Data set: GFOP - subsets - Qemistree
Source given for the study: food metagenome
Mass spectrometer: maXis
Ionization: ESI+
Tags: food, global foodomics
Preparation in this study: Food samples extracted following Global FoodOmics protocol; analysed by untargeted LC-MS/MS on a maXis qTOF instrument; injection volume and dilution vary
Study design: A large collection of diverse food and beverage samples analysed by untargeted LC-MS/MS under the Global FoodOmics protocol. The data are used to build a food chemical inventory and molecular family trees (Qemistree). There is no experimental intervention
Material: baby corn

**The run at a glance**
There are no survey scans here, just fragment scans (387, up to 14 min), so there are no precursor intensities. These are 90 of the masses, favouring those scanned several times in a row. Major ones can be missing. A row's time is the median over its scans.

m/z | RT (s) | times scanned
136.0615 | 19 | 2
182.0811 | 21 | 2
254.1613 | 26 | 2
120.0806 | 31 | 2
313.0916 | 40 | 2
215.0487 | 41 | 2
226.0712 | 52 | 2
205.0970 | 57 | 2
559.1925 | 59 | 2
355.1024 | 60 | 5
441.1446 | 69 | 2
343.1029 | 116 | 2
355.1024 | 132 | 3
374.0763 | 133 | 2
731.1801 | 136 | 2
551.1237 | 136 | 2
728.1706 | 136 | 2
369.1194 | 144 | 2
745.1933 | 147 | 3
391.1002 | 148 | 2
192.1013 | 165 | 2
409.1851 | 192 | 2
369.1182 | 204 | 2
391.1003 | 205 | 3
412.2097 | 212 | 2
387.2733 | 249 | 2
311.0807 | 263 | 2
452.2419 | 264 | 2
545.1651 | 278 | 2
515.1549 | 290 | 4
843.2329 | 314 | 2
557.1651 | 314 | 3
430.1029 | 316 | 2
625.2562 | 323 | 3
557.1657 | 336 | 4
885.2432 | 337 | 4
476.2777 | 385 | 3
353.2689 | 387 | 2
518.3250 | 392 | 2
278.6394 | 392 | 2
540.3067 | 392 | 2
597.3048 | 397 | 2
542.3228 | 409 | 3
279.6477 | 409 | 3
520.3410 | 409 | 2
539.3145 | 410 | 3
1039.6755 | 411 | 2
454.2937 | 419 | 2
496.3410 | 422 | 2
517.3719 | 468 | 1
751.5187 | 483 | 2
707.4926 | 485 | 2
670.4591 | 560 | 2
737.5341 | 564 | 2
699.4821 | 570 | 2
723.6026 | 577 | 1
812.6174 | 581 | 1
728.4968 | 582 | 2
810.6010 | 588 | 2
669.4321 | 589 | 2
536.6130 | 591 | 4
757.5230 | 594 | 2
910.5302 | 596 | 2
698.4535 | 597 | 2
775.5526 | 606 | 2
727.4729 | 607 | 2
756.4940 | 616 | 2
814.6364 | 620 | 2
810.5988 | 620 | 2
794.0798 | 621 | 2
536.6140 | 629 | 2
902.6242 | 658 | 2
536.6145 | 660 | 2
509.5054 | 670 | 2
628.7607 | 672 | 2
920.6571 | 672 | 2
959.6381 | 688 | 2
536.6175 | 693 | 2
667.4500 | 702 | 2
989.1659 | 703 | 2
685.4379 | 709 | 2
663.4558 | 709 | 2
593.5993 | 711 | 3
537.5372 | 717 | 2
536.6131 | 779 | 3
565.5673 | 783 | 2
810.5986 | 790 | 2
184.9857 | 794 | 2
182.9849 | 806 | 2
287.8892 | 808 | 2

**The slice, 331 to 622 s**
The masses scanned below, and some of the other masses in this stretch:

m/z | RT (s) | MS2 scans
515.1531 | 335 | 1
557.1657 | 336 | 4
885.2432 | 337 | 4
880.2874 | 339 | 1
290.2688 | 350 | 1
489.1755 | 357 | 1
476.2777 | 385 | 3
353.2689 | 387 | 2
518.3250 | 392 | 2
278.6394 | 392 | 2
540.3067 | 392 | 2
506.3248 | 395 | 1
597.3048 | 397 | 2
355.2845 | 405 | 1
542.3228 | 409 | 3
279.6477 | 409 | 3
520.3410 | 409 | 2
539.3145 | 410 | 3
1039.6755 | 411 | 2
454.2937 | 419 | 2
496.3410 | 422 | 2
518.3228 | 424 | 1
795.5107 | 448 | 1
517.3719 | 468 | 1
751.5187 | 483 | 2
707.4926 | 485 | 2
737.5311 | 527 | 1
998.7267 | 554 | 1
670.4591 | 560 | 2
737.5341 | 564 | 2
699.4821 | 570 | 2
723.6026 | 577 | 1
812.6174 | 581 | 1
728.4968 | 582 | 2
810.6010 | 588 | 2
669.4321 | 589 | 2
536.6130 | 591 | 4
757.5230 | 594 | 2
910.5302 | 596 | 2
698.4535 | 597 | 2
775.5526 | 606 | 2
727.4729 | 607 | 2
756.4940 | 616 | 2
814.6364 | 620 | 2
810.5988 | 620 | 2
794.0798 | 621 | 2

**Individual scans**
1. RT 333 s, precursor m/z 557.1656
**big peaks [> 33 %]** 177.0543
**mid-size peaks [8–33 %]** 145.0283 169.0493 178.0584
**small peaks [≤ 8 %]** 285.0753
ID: The ion is C28H29O12+. Class: Cinnamic acids and derivatives.
Peaks: 145.0283: C9H5O2+; 169.0493: C8H9O4+; 177.0543: C10H9O3+

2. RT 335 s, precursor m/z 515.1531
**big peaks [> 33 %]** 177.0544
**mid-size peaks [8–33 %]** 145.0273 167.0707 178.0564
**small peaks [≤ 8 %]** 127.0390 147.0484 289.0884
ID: Likely formula C26H26O11 ([M+H]+, ion C26H27O11+). Class: Cinnamic acids and derivatives.
Structure candidates for C26H28O12 [M+H-H2O]+, most likely first: COc1cc(C=CC(=O)OC2C(O)C(O)C(O)C(OC(=O)C=Cc3ccc(O)c(OC)c3)C2O)ccc1O 9%; COc1cc(C=CC(=O)OC2C(O)C(O)C(OC(=O)C=Cc3ccc(O)c(OC)c3)C(O)C2O)ccc1O 6%; none of these 85%
Peaks: 127.0390: C6H7O3+; 167.0707: C9H11O3+; 177.0544: C10H9O3+

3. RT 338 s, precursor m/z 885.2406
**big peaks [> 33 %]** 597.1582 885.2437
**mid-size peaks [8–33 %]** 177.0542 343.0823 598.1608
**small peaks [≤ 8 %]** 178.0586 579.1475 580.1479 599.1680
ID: [M+Na]+ of C40H46O21; a weak lead is COc1cc(C=CC(=O)OCC2OC(COC(C)=O)(OC3OC(COC(C)=O)C(OC(C)=O)C(O)C3OC(C)=O)C(OC(=O)C=Cc3ccc(O)c(OC)c3)C2O)ccc1O or something close to it. Class: Carboxylic acids and derivatives.
Peaks: 177.0542: C10H9O3+; 343.0823: C18H15O7+; 599.1680: C19H35O21+; 885.2437: precursor

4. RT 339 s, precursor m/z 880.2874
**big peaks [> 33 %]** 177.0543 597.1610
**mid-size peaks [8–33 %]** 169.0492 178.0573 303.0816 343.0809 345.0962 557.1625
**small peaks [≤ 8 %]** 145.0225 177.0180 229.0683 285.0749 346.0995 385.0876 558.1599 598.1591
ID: Comes out with scan 3, and the two masses fit one molecule, C40H46O21, as [M+Na]+ there and [M+NH4]+ here. [M+NH4]+ of C40H46O21; a weak lead is COc1cc(C=CC(=O)OCC2OC(COC(C)=O)(OC3OC(COC(C)=O)C(OC(C)=O)C(O)C3OC(C)=O)C(OC(=O)C=Cc3ccc(O)c(OC)c3)C2O)ccc1O or something close to it. Class: Carboxylic acids and derivatives. Another ion of the same compound would help confirm this.
Peaks: 169.0492: C8H9O4+; 177.0543: C10H9O3+; 285.0749: C16H13O5+; 343.0809: C18H15O7+; 345.0962: C18H17O7+; 557.1625: C28H29O12+; 558.1599: C27H28NO12+; 597.1610: C30H29O13+; 598.1591: C22H32NO18+

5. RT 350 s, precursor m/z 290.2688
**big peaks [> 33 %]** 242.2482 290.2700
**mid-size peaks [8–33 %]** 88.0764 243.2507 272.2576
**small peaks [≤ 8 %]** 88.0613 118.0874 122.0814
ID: Likely formula C16H35NO3 ([M+H]+, ion C16H36NO3+). Class: Organonitrogen compounds.
Structure candidates for C16H35NO3 [M+H]+, most likely first: N,N-bis(2-hydroxyethyl)dodecan-1-amine oxide, CCCCCCCCCCCC[N+]([O-])(CCO)CCO 46%; none of these 54%
Peaks: 88.0764: C4H10NO+; 122.0814: C4H12NO3+; 242.2482: C15H32NO+; 272.2576: C16H34NO2+; 290.2700: precursor

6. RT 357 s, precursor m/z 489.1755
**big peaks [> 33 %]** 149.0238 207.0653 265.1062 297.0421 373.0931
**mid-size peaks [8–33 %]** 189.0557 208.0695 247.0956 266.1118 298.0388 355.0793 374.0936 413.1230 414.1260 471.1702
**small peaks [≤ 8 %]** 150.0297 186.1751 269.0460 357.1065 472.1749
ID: Tentative composition C25H29O10+. Class: Carboxylic acids and derivatives.
Structure candidates for C25H28O10 [M+H]+, most likely first: CC(O)COC(=O)c1ccc(C(=O)OCC(C)OC(=O)c2ccc(C(=O)OCC(C)O)cc2)cc1 11%; none of these 89%
Peaks: 149.0238: C8H5O3+; 189.0557: C11H9O3+; 207.0653: C11H11O4+; 247.0956: C14H15O4+; 265.1062: C14H17O5+; 269.0460: C15H9O5+; 355.0793: C19H15O7+; 373.0931: C19H17O8+; 413.1230: C22H21O8+

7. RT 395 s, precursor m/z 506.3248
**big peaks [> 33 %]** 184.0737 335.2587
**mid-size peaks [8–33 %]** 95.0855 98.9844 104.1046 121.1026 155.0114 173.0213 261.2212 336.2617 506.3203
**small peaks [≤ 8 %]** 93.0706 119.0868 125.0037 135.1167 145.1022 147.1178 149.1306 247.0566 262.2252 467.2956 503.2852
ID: A weak lead: LPE 20:2, C25H48NO7P, [M+H]+.
Peaks: 93.0706: C7H9+; 95.0855: C7H11+; 98.9844: H4O4P+; 135.1167: C10H15+; 173.0213: C3H10O6P+; 184.0737: C5H15NO4P+; 261.2212: C18H29O+; 335.2587: C21H35O3+; 506.3203: precursor

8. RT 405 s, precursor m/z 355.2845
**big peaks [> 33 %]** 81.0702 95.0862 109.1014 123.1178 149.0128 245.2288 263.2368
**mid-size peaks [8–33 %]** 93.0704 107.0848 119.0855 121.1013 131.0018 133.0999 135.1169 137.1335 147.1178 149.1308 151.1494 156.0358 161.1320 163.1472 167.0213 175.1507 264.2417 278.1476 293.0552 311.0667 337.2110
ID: [M+H]+ of C21H38O4. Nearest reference: MG 18:2; the fit is partial.
Peaks: 81.0702: C6H9+; 93.0704: C7H9+; 95.0862: C7H11+; 107.0848: C8H11+; 109.1014: C8H13+; 119.0855: C9H11+; 121.1013: C9H13+; 123.1178: C9H15+; 135.1169: C10H15+; 147.1178: C11H15+; 161.1320: C12H17+; 163.1472: C12H19+; 263.2368: C18H31O+

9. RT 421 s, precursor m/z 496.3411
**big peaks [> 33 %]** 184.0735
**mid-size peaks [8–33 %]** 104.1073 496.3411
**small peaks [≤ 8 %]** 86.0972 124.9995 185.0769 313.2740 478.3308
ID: Fragments are those of a lysophosphatidylcholine. Mass fits LPC 16:0, C24H50NO7P, as [M+H]+. The spectrum gives chain length, not branching or attachment site.
Peaks: 86.0972: C5H12N+; 104.1073: C5H14NO+; 124.9995: C2H6O4P+; 184.0735: C5H15NO4P+; 313.2740: C19H37O3+; 478.3308: C24H49NO6P+; 496.3411: precursor

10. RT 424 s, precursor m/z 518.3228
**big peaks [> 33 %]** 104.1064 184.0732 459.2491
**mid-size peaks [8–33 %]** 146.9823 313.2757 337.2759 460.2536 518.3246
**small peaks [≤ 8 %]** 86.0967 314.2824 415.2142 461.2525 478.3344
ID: Elutes with scan 9, and the two masses fit one molecule, C24H50NO7P, as [M+H]+ there and [M+Na]+ here. That would make the ion C24H50NNaO7P+.
Peaks: 86.0967: C5H12N+; 104.1064: C5H14NO+; 146.9823: C2H5NaO4P+; 459.2491: C21H41NaO7P+; 518.3246: precursor

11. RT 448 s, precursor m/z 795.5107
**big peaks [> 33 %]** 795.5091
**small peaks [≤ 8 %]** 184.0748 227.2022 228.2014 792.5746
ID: Tentative composition C38H76NaO15+. Another ion of the same compound would help confirm this.

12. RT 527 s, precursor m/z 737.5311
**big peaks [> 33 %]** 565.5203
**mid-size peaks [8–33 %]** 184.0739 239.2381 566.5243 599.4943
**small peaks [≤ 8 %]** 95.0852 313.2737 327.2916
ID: Likely formula C39H77O10P ([M+H]+, ion C39H78O10P+). Class: Glycerophospholipids.
Peaks: 95.0852: C7H11+; 239.2381: C16H31O+; 313.2737: C19H37O3+; 565.5203: C36H69O4+

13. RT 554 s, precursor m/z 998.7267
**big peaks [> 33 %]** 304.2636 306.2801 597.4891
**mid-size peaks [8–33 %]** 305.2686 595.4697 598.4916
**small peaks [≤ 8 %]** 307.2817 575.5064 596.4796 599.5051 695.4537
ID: Likely formula C59H100NO9P ([M+H]+, ion C59H101NO9P+). Class: Glycerophospholipids.
Structure candidates for C59H100NO9P [M+H]+, most likely first: CCC=CCC=CCC=CCCCCCCCC(=O)NCCOP(=O)(O)OCC(COC(=O)CCCCCCCC=CCC=CCCCCC)OC(=O)CCCCCCCC=CCC=CCC=CCC 10%; none of these 90%
Peaks: 304.2636: C20H34NO+; 306.2801: C20H36NO+; 597.4891: C39H65O4+

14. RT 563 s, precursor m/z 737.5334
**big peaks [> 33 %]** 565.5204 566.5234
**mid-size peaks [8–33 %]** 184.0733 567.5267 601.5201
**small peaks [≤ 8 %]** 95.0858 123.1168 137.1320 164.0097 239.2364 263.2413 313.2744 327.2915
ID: Likely formula C39H77O10P ([M+H]+, ion C39H78O10P+).
Peaks: 95.0858: C7H11+; 123.1168: C9H15+; 137.1320: C10H17+; 239.2364: C16H31O+; 313.2744: C19H37O3+; 565.5204: C36H69O4+

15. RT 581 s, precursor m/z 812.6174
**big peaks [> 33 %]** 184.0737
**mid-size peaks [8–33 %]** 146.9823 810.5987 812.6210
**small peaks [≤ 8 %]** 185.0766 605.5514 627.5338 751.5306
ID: Likely formula C46H86NO8P ([M+H]+, ion C46H87NO8P+). Class: Glycerophospholipids.
Peaks: 184.0737: C5H15NO4P+; 627.5338: C41H71O4+; 812.6210: precursor

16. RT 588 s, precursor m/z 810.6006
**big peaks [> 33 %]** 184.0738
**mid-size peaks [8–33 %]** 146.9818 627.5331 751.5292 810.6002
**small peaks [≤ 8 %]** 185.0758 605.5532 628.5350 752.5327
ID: The ion is C44H86NNaO8P+. Class: Glycerophospholipids.
Peaks: 146.9818: C2H5NaO4P+; 751.5292: C41H77NaO8P+; 810.6002: precursor

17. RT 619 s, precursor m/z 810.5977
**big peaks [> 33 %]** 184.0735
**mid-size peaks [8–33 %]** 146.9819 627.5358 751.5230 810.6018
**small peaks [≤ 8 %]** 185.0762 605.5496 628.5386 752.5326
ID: The ion is C44H86NNaO8P+.
Peaks: 146.9819: C2H5NaO4P+; 751.5230: C41H77NaO8P+; 810.6018: precursor

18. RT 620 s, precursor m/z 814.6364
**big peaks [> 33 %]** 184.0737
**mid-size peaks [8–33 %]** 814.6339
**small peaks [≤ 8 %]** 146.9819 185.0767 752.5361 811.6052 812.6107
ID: Likely formula C46H88NO8P ([M+H]+, ion C46H89NO8P+).
Peaks: 184.0737: C5H15NO4P+; 814.6339: precursor

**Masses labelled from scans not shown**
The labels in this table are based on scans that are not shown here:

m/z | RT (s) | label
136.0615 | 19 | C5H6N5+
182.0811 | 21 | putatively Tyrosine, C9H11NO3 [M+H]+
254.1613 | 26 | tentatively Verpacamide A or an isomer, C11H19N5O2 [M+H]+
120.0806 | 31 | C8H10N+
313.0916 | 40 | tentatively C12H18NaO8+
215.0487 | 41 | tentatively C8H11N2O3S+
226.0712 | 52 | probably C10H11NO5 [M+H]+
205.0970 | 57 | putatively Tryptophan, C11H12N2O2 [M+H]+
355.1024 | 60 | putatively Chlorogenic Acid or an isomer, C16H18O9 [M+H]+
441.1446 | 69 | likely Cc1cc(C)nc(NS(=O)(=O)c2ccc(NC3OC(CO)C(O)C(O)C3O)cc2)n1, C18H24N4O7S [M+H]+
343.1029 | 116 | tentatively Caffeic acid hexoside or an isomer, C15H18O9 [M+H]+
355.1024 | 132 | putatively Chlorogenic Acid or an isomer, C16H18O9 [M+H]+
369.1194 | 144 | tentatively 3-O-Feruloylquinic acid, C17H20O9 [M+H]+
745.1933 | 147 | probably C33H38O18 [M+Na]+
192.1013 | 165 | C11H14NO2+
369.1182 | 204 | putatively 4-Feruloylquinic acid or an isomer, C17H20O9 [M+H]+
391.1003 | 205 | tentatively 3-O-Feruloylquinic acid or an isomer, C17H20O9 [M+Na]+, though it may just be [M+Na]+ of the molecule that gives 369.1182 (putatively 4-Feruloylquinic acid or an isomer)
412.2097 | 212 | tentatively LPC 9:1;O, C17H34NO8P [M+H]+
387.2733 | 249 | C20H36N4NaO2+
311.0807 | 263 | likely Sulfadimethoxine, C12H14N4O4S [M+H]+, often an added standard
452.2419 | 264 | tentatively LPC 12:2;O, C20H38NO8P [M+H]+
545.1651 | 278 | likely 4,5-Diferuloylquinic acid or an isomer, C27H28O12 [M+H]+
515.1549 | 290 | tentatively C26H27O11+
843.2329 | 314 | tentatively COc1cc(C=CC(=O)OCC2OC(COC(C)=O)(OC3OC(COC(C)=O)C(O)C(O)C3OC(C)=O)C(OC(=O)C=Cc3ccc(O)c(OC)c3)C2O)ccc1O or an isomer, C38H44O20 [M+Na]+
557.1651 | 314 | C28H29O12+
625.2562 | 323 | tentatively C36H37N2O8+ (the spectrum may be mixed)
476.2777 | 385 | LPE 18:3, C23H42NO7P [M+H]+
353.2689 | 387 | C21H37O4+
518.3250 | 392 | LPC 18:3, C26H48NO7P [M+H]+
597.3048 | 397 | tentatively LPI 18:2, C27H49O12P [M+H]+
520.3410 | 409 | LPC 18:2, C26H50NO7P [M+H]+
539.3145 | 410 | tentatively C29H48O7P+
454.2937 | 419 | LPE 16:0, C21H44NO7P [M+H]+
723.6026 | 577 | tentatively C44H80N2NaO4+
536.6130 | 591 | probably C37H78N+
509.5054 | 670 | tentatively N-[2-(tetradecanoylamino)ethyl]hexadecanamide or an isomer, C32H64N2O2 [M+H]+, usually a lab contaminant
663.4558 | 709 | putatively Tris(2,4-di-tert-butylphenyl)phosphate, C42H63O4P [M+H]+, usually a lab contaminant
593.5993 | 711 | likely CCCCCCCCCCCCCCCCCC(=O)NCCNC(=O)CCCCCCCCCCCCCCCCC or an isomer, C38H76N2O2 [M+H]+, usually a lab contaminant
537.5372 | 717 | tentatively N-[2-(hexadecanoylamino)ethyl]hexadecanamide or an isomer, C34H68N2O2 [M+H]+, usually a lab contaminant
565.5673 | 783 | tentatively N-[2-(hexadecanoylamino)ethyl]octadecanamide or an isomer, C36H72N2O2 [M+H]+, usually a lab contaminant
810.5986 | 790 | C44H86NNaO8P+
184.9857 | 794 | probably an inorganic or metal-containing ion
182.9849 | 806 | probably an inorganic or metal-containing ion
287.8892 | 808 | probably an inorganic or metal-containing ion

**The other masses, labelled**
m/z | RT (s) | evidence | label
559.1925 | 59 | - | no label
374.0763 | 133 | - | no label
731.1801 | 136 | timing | probably [2M+Na]+ of the molecule that gives 355.1024 (putatively Chlorogenic Acid or an isomer)
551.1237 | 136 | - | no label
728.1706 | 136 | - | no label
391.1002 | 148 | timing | probably [M+Na]+ of the molecule that gives 369.1194 (tentatively 3-O-Feruloylquinic acid)
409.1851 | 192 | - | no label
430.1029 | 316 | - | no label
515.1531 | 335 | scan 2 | probably C26H26O11 [M+H]+
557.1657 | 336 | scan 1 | C28H29O12+
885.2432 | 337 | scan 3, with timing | probably [M+Na]+ of the molecule that gives 880.2874 (C40H46O21)
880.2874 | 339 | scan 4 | tentatively COc1cc(C=CC(=O)OCC2OC(COC(C)=O)(OC3OC(COC(C)=O)C(OC(C)=O)C(O)C3OC(C)=O)C(OC(=O)C=Cc3ccc(O)c(OC)c3)C2O)ccc1O or an isomer, C40H46O21 [M+NH4]+
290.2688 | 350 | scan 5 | probably C16H35NO3 [M+H]+
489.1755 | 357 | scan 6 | tentatively C25H29O10+
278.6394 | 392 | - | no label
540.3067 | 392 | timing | probably [M+Na]+ of the molecule that gives 518.3250 (LPC 18:3)
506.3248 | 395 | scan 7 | tentatively LPE 20:2, C25H48NO7P [M+H]+
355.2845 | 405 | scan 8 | tentatively MG 18:2 or an isomer, C21H38O4 [M+H]+
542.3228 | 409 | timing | probably [M+Na]+ of the molecule that gives 520.3410 (LPC 18:2)
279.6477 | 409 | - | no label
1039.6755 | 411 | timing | probably [2M+H]+ of the molecule that gives 520.3410 (LPC 18:2)
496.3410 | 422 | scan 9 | LPC 16:0, C24H50NO7P [M+H]+
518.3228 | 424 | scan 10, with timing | probably [M+Na]+ of the molecule that gives 496.3410 (LPC 16:0)
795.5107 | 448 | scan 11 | tentatively C38H76NaO15+
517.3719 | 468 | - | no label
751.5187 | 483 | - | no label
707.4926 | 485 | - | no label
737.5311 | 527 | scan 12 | probably C39H77O10P [M+H]+
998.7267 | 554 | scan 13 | probably C59H100NO9P [M+H]+
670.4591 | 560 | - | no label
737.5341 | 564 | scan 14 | probably C39H77O10P [M+H]+
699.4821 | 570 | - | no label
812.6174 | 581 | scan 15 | probably C46H86NO8P [M+H]+
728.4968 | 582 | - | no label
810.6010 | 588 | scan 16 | C44H86NNaO8P+
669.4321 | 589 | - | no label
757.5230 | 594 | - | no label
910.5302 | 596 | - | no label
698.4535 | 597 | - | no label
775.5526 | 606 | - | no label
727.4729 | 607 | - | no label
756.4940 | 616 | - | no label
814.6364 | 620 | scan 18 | probably C46H88NO8P [M+H]+
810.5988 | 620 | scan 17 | C44H86NNaO8P+
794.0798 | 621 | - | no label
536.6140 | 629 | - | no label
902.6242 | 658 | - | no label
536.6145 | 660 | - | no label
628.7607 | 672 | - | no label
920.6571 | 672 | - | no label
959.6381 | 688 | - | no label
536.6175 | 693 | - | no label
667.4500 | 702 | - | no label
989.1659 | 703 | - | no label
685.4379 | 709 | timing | probably [M+Na]+ of the molecule that gives 663.4558 (putatively Tris(2,4-di-tert-butylphenyl)phosphate), usually a lab contaminant
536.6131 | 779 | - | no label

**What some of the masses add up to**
- At 132 s, 2 masses probably come from one molecule, putatively Chlorogenic Acid or an isomer (C16H18O9): 355.1024 [M+H]+ and 731.1801 [2M+Na]+.
- At 144 s, 2 masses probably come from one molecule, tentatively 3-O-Feruloylquinic acid (C17H20O9): 369.1194 [M+H]+ and 391.1002 [M+Na]+.
- At 339 s, 2 masses probably come from one molecule, tentatively COc1cc(C=CC(=O)OCC2OC(COC(C)=O)(OC3OC(COC(C)=O)C(OC(C)=O)C(O)C3OC(C)=O)C(OC(=O)C=Cc3ccc(O)c(OC)c3)C2O)ccc1O or an isomer (C40H46O21): 880.2874 [M+NH4]+ and 885.2432 [M+Na]+.
- At 392 s, 2 masses probably come from one molecule, LPC 18:3 (C26H48NO7P): 518.3250 [M+H]+ and 540.3067 [M+Na]+.
- At 409 s, 3 masses probably come from one molecule, LPC 18:2 (C26H50NO7P): 520.3410 [M+H]+, 542.3228 [M+Na]+ and 1039.6755 [2M+H]+.
- At 422 s, 2 masses probably come from one molecule, LPC 16:0 (C24H50NO7P): 496.3410 [M+H]+ and 518.3228 [M+Na]+.
- At 709 s, 2 masses probably come from one molecule, putatively Tris(2,4-di-tert-butylphenyl)phosphate (C42H63O4P), usually a lab contaminant: 663.4558 [M+H]+ and 685.4379 [M+Na]+.